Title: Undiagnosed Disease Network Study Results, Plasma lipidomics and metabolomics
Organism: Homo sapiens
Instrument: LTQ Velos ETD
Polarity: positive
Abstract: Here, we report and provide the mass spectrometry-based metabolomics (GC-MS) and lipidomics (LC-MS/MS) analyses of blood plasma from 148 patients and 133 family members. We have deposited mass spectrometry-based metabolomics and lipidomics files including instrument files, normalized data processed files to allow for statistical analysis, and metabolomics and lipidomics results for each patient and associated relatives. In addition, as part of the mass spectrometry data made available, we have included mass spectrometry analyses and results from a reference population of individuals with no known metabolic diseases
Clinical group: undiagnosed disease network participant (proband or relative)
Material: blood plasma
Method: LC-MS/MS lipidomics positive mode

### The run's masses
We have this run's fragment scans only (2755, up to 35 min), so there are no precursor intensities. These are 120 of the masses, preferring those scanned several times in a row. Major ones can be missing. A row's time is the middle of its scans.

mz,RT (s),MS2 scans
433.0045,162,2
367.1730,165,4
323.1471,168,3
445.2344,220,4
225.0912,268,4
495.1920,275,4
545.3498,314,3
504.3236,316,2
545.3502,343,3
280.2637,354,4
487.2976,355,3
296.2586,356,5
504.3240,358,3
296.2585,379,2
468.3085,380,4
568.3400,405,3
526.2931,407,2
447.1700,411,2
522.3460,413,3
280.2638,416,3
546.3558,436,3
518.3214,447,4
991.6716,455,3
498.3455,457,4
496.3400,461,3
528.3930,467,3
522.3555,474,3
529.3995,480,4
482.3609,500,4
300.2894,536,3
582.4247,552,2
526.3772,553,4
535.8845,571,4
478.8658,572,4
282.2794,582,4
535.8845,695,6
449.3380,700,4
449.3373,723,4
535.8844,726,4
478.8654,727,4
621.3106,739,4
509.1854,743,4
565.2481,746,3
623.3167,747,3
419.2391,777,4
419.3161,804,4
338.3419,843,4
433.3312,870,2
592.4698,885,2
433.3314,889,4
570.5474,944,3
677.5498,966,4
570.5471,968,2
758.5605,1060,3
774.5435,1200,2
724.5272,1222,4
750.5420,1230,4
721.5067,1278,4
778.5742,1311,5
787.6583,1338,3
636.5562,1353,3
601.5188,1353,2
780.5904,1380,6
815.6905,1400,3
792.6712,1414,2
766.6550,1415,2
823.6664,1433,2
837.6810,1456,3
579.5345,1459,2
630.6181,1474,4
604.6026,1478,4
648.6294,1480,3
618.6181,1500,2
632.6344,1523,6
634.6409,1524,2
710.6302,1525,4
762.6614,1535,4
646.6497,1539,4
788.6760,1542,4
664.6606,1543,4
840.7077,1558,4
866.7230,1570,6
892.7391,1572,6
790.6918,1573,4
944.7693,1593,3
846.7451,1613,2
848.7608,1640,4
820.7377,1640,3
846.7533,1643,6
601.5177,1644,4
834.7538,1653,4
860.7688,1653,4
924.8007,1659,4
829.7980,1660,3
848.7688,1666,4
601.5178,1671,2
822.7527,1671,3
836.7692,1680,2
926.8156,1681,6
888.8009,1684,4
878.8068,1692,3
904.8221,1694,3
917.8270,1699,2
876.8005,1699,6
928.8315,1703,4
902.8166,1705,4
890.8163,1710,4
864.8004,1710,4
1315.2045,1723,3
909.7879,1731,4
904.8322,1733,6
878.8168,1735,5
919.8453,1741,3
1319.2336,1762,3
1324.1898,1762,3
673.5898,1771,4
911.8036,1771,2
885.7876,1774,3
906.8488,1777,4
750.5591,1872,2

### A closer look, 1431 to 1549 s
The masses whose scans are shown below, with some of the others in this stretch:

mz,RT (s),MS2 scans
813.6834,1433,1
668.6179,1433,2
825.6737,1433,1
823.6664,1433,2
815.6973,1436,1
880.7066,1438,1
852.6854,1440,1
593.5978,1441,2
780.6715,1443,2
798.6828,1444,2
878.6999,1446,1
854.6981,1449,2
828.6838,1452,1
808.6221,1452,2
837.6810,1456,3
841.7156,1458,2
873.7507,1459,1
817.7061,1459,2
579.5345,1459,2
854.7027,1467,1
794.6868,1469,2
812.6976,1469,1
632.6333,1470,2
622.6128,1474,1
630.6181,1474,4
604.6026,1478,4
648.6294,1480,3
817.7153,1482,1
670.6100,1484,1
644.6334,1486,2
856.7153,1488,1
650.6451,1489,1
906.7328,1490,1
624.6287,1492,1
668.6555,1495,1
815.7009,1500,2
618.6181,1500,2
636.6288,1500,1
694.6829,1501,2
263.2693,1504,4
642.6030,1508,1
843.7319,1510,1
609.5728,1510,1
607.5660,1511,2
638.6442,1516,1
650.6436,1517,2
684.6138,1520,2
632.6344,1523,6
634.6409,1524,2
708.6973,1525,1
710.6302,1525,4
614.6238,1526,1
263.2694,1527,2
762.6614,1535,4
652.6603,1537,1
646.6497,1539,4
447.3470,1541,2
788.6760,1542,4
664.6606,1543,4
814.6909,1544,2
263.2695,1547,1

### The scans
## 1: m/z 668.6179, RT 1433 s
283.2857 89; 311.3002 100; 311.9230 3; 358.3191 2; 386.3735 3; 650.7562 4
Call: Ion formula probably C41H82NO5+. A better scan would help confirm this.

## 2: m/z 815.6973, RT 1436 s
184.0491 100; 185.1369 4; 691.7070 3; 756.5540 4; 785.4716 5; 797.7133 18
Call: Tentatively the lipid SM 42:1;O2 (C47H95N2O6P, [M+H]+). Confidence 0.61.

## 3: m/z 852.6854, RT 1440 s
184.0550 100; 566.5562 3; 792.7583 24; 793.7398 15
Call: Ion formula probably C50H95NO7P+. A better scan would help confirm this. Some main peaks are unassigned, so the spectrum may be mixed.

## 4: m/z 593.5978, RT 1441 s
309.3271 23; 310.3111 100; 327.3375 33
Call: [M+H]+ of C38H76N2O2; probably CCCCCCCCCCCCCCCCCC(=O)NCCNC(=O)CCCCCCCCCCCCCCCCC or a near isomer. Confidence 0.75. Class: Fatty Acyls.
Peaks:
- m/z 309.3271 C20H41N2+
- m/z 310.3111 C20H40NO+
- m/z 327.3375 C20H43N2O+

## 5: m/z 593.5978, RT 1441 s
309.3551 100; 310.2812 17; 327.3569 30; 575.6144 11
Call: Ion formula C38H77N2O2+; adduct and structure open. A better scan would help confirm this. Some main peaks are unassigned, so the spectrum may be mixed.

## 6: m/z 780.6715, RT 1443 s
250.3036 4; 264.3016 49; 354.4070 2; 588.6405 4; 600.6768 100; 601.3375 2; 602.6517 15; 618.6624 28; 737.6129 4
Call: Ion formula C47H90NO7+; adduct and structure open. A better scan would help confirm this.

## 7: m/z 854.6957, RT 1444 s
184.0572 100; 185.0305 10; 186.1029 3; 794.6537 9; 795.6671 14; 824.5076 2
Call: Ion formula probably C50H97NO7P+. A better scan would help confirm this.

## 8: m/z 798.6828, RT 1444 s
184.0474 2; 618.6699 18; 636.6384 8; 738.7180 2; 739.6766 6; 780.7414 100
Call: Ion formula C47H92NO8+; adduct and structure open. A better scan would help confirm this. Some main peaks are unassigned, so the spectrum may be mixed.

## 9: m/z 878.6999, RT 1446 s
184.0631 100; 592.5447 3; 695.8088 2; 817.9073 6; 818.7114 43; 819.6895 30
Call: Ion formula probably C52H97NO7P+. A better scan would help confirm this.

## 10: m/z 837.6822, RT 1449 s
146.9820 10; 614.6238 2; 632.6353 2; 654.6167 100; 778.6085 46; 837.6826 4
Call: Probably SM 42:1;O2, C47H95N2O6P, as [M+Na]+. Confidence 0.83.
Peaks:
- m/z 146.9820 C2H5NaO4P+
- m/z 778.6085 C44H86NNaO6P+ (C3H9N lost)
- m/z 837.6826 C47H95N2NaO6P+ precursor

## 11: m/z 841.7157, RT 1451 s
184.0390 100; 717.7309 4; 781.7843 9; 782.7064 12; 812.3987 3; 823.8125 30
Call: Probably SM 44:2;O2, C49H97N2O6P, as [M+H]+. A better scan would help confirm this. Confidence 0.84.
Peaks:
- m/z 184.0390 C11H6NO2+

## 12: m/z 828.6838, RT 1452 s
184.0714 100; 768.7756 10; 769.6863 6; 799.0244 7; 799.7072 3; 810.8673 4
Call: Ion formula C48H95NO7P+; adduct and structure open.

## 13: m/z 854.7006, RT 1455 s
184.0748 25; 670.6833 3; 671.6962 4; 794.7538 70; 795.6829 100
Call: Ion formula probably C50H97NO7P+. A better scan would help confirm this.

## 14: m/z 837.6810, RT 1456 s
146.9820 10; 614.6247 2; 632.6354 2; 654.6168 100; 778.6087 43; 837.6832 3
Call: Probably SM 42:1;O2, C47H95N2O6P, as [M+Na]+. Confidence 0.83.
Peaks:
- m/z 146.9820 C2H5NaO4P+
- m/z 778.6087 C44H86NNaO6P+ (C3H9N lost)
- m/z 837.6832 C47H95N2NaO6P+ precursor

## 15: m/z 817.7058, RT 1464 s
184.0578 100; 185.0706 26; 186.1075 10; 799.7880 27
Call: Ion formula probably C47H96N2O6P+. The selected precursor is its M+2 isotope peak.

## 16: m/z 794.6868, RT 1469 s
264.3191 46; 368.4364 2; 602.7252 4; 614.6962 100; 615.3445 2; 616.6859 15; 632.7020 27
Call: Ion formula C48H92NO7+; adduct and structure open. A better scan would help confirm this.

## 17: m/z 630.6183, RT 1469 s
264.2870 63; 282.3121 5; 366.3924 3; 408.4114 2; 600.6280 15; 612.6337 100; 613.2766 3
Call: Ion formula C42H80NO2+; adduct and structure open. A better scan would help confirm this. Some main peaks are unassigned, so the spectrum may be mixed.

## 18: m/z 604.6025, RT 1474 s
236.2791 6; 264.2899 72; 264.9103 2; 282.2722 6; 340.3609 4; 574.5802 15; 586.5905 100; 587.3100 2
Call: Probably Cer 40:1;O2, C40H79NO3, as [M+H-H2O]+. A better scan would help confirm this. Confidence 0.81.
Peaks:
- m/z 586.5905 C40H76NO+ (H2O lost)

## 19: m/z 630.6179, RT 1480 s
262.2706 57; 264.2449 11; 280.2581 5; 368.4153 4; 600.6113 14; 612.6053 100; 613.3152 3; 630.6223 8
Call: Ion formula probably C42H80NO2+. A better scan would help confirm this.

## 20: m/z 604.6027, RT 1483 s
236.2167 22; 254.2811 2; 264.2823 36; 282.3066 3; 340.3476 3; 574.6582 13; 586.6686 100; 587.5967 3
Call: Ion formula probably C40H78NO2+. A better scan would help confirm this. Some main peaks are unassigned, so the spectrum may be mixed.

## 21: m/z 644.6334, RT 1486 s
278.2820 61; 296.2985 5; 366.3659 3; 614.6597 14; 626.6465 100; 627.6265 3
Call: Ion formula probably C43H82NO2+. Some main peaks are unassigned, so the spectrum may be mixed.

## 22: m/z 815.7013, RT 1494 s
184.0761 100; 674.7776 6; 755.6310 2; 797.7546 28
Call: C47H96N2O6P+; most likely C47H95N2O6P as [M+H]+. No structure assigned. A better scan would help confirm this. Confidence 0.82.
Peaks:
- m/z 184.0761 C12H10NO+

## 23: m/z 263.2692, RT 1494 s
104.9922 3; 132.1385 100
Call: Ion formula probably C14H35N2O2+. Confidence 0.74.
Peaks:
- m/z 132.1385 C7H18NO+

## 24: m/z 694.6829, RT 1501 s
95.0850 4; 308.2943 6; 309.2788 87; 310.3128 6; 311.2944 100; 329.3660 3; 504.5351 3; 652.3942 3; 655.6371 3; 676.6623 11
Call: Ranked ion formulas (unconfirmed): C43H88N3O3+ 0.46. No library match.

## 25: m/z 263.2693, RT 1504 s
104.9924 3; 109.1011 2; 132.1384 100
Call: Ion formula probably C14H35N2O2+. Confidence 0.74.
Peaks:
- m/z 132.1384 C7H18NO+

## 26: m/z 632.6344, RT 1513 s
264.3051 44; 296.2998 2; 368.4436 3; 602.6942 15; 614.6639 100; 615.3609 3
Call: Ion formula C42H82NO2+; adduct and structure open. A better scan would help confirm this. Some main peaks are unassigned, so the spectrum may be mixed.

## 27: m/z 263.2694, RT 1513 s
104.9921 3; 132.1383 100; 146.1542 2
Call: Ion formula probably C14H35N2O2+. Confidence 0.74.
Peaks:
- m/z 132.1383 C7H18NO+

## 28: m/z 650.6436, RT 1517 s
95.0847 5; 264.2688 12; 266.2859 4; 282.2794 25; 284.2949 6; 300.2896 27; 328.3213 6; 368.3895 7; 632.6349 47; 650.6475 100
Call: Tentatively the lipid Cer 42:1;O2 (C42H83NO3, [M+H]+). Confidence 0.51.
Peaks:
- m/z 95.0847 C7H11+
- m/z 264.2688 C18H34N+
- m/z 282.2794 C18H36NO+
- m/z 284.2949 C18H38NO+
- m/z 300.2896 C18H38NO2+
- m/z 328.3213 C20H42NO2+
- m/z 368.3895 C24H50NO+
- m/z 632.6349 C42H82NO2+ (H2O lost)
- m/z 650.6475 C42H84NO3+ precursor

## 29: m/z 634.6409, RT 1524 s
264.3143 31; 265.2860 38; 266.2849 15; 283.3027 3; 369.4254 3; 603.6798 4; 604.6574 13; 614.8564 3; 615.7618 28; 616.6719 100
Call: Ion formula probably C42H82NO2+. The selected precursor is its M+2 isotope peak.

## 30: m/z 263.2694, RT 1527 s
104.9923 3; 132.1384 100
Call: Ion formula probably C14H35N2O2+. Confidence 0.74.
Peaks:
- m/z 132.1384 C7H18NO+

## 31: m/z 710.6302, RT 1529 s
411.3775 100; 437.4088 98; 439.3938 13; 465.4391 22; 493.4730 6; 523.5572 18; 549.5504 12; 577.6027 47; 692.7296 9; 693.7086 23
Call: Ion formula probably C43H84NO6+. A better scan would help confirm this.

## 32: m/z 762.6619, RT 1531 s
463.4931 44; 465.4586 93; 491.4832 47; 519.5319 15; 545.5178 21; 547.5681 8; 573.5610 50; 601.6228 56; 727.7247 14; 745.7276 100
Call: Ion formula probably C47H88NO6+. A better scan would help confirm this.

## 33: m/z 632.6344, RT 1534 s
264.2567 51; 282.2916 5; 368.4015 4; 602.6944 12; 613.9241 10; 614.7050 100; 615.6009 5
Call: Reads as inorganic or metal-containing ion. Confidence 0.80.

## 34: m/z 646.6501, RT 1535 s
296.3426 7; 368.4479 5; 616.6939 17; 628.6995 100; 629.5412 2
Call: Ion formula C43H84NO2+; adduct and structure open. A better scan would help confirm this. Some main peaks are unassigned, so the spectrum may be mixed.

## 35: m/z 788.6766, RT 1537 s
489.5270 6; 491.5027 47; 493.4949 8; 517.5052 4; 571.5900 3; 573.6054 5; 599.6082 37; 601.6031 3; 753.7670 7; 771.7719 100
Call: Ion formula probably C49H90NO6+. A better scan would help confirm this. Some main peaks are unassigned, so the spectrum may be mixed.

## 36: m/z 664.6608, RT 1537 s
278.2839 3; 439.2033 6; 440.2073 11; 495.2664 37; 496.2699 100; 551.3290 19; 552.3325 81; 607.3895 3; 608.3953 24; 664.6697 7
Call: Ion formula probably C43H86NO3+. Some main peaks are unassigned, so the spectrum may be mixed.

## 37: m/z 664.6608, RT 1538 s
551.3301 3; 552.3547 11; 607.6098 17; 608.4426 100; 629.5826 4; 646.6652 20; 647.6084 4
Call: Ion formula probably C43H86NO3+. A better scan would help confirm this. Some main peaks are unassigned, so the spectrum may be mixed.

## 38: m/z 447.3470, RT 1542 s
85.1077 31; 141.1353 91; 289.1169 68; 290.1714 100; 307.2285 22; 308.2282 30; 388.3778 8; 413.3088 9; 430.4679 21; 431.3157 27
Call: Ion formula probably C28H47O4+. Some main peaks are unassigned, so the spectrum may be mixed.

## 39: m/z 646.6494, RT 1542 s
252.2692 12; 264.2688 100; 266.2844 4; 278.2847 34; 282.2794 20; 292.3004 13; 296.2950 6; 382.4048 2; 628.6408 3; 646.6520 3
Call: Fragments are those of a ceramide. Mass fits Cer 43:1;O2, C43H85NO3, as [M+H-H2O]+.
Peaks:
- m/z 252.2692 C17H34N+
- m/z 264.2688 C18H34N+
- m/z 266.2844 C18H36N+
- m/z 278.2847 C19H36N+
- m/z 282.2794 C18H36NO+
- m/z 292.3004 C20H38N+
- m/z 296.2950 C19H38NO+
- m/z 646.6520 C43H84NO2+ precursor

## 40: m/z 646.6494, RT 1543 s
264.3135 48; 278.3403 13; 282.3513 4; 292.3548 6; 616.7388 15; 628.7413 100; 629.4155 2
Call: Reads as inorganic or metal-containing ion. A better scan would help confirm this. Confidence 0.78.

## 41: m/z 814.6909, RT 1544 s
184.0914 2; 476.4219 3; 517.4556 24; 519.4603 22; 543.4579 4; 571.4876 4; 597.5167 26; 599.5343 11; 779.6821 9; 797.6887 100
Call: Ion formula probably C51H92NO6+. Confidence 0.76.
Peaks:
- m/z 519.4603 C30H63O6+
- m/z 797.6887 C51H91NO5+•

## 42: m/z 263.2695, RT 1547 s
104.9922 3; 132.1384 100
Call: Ion formula probably C14H35N2O2+. Confidence 0.74.
Peaks:
- m/z 132.1384 C7H18NO+

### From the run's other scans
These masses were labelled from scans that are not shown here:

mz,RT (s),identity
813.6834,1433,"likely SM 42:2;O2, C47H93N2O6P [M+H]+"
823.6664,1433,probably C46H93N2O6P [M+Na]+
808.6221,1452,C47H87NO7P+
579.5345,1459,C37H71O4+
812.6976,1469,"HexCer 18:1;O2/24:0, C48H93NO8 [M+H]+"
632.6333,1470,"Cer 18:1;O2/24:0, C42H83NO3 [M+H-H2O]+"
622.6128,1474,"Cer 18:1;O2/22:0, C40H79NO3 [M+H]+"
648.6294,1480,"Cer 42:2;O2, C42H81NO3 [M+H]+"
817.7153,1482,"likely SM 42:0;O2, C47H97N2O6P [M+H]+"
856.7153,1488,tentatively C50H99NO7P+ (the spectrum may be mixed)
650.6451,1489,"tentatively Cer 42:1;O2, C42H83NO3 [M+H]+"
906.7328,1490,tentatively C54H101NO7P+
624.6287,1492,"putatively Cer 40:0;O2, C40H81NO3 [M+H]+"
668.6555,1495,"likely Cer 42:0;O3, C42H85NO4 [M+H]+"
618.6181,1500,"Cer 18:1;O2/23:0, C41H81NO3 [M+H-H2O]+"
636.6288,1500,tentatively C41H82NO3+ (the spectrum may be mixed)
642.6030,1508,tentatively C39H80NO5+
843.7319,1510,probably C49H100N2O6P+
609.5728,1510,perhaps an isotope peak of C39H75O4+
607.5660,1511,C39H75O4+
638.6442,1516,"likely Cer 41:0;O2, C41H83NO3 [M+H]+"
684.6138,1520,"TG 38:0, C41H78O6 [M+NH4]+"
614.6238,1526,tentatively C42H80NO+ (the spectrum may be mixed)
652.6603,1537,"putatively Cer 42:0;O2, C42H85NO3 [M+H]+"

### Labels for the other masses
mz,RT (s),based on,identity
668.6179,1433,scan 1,tentatively C41H82NO5+
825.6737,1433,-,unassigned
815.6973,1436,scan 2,"tentatively SM 42:1;O2, C47H95N2O6P [M+H]+"
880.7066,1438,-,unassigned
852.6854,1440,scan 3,tentatively C50H95NO7P+ (the spectrum may be mixed)
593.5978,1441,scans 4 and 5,"likely CCCCCCCCCCCCCCCCCC(=O)NCCNC(=O)CCCCCCCCCCCCCCCCC or an isomer, C38H76N2O2 [M+H]+, usually a lab contaminant"
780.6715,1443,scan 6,probably C47H90NO7+
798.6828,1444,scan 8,probably C47H92NO8+ (the spectrum may be mixed)
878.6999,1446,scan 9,tentatively C52H97NO7P+
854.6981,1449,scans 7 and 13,tentatively C50H97NO7P+
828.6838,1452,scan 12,probably C48H95NO7P+
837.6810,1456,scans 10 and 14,"likely SM 42:1;O2, C47H95N2O6P [M+Na]+"
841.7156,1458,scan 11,"likely SM 44:2;O2, C49H97N2O6P [M+H]+"
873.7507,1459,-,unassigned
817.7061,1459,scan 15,perhaps an isotope peak of C47H96N2O6P+
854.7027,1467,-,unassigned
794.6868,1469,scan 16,probably C48H92NO7+
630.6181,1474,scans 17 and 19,probably C42H80NO2+ (the spectrum may be mixed)
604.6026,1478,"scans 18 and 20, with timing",probably [M+H-H2O]+ of the molecule that gives 622.6128 (Cer 18:1;O2/22:0)
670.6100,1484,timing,probably [M+Na]+ of the molecule that gives 648.6294 (Cer 42:2;O2)
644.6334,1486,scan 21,tentatively C43H82NO2+ (the spectrum may be mixed)
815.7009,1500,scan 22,probably C47H95N2O6P [M+H]+
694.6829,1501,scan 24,unassigned
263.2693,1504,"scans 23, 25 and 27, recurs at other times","tentatively C14H35N2O2+ (perhaps background, or a peak's tail)"
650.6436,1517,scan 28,"tentatively Cer 42:1;O2, C42H83NO3 [M+H]+"
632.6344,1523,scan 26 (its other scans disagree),probably C42H82NO2+ (the spectrum may be mixed)
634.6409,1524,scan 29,perhaps an isotope peak of C42H82NO2+
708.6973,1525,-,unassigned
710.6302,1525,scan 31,tentatively C43H84NO6+
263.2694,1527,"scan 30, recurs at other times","tentatively C14H35N2O2+ (perhaps background, or a peak's tail)"
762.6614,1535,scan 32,tentatively C47H88NO6+
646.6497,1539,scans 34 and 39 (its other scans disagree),"Cer 43:1;O2, C43H85NO3 [M+H-H2O]+"
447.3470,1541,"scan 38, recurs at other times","tentatively C28H47O4+ (the spectrum may be mixed) (perhaps background, or a peak's tail)"
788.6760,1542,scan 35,tentatively C49H90NO6+ (the spectrum may be mixed)
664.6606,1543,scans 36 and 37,tentatively C43H86NO3+ (the spectrum may be mixed)
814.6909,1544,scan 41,tentatively C51H92NO6+
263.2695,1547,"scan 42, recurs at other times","tentatively C14H35N2O2+ (perhaps background, or a peak's tail)"

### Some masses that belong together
- At 1474 s, 2 masses probably come from one molecule, Cer 18:1;O2/22:0 (C40H79NO3): 622.6128 [M+H]+ and 604.6026 [M+H-H2O]+.
- At 1480 s, 2 masses probably come from one molecule, Cer 42:2;O2 (C42H81NO3): 648.6294 [M+H]+ and 670.6100 [M+Na]+.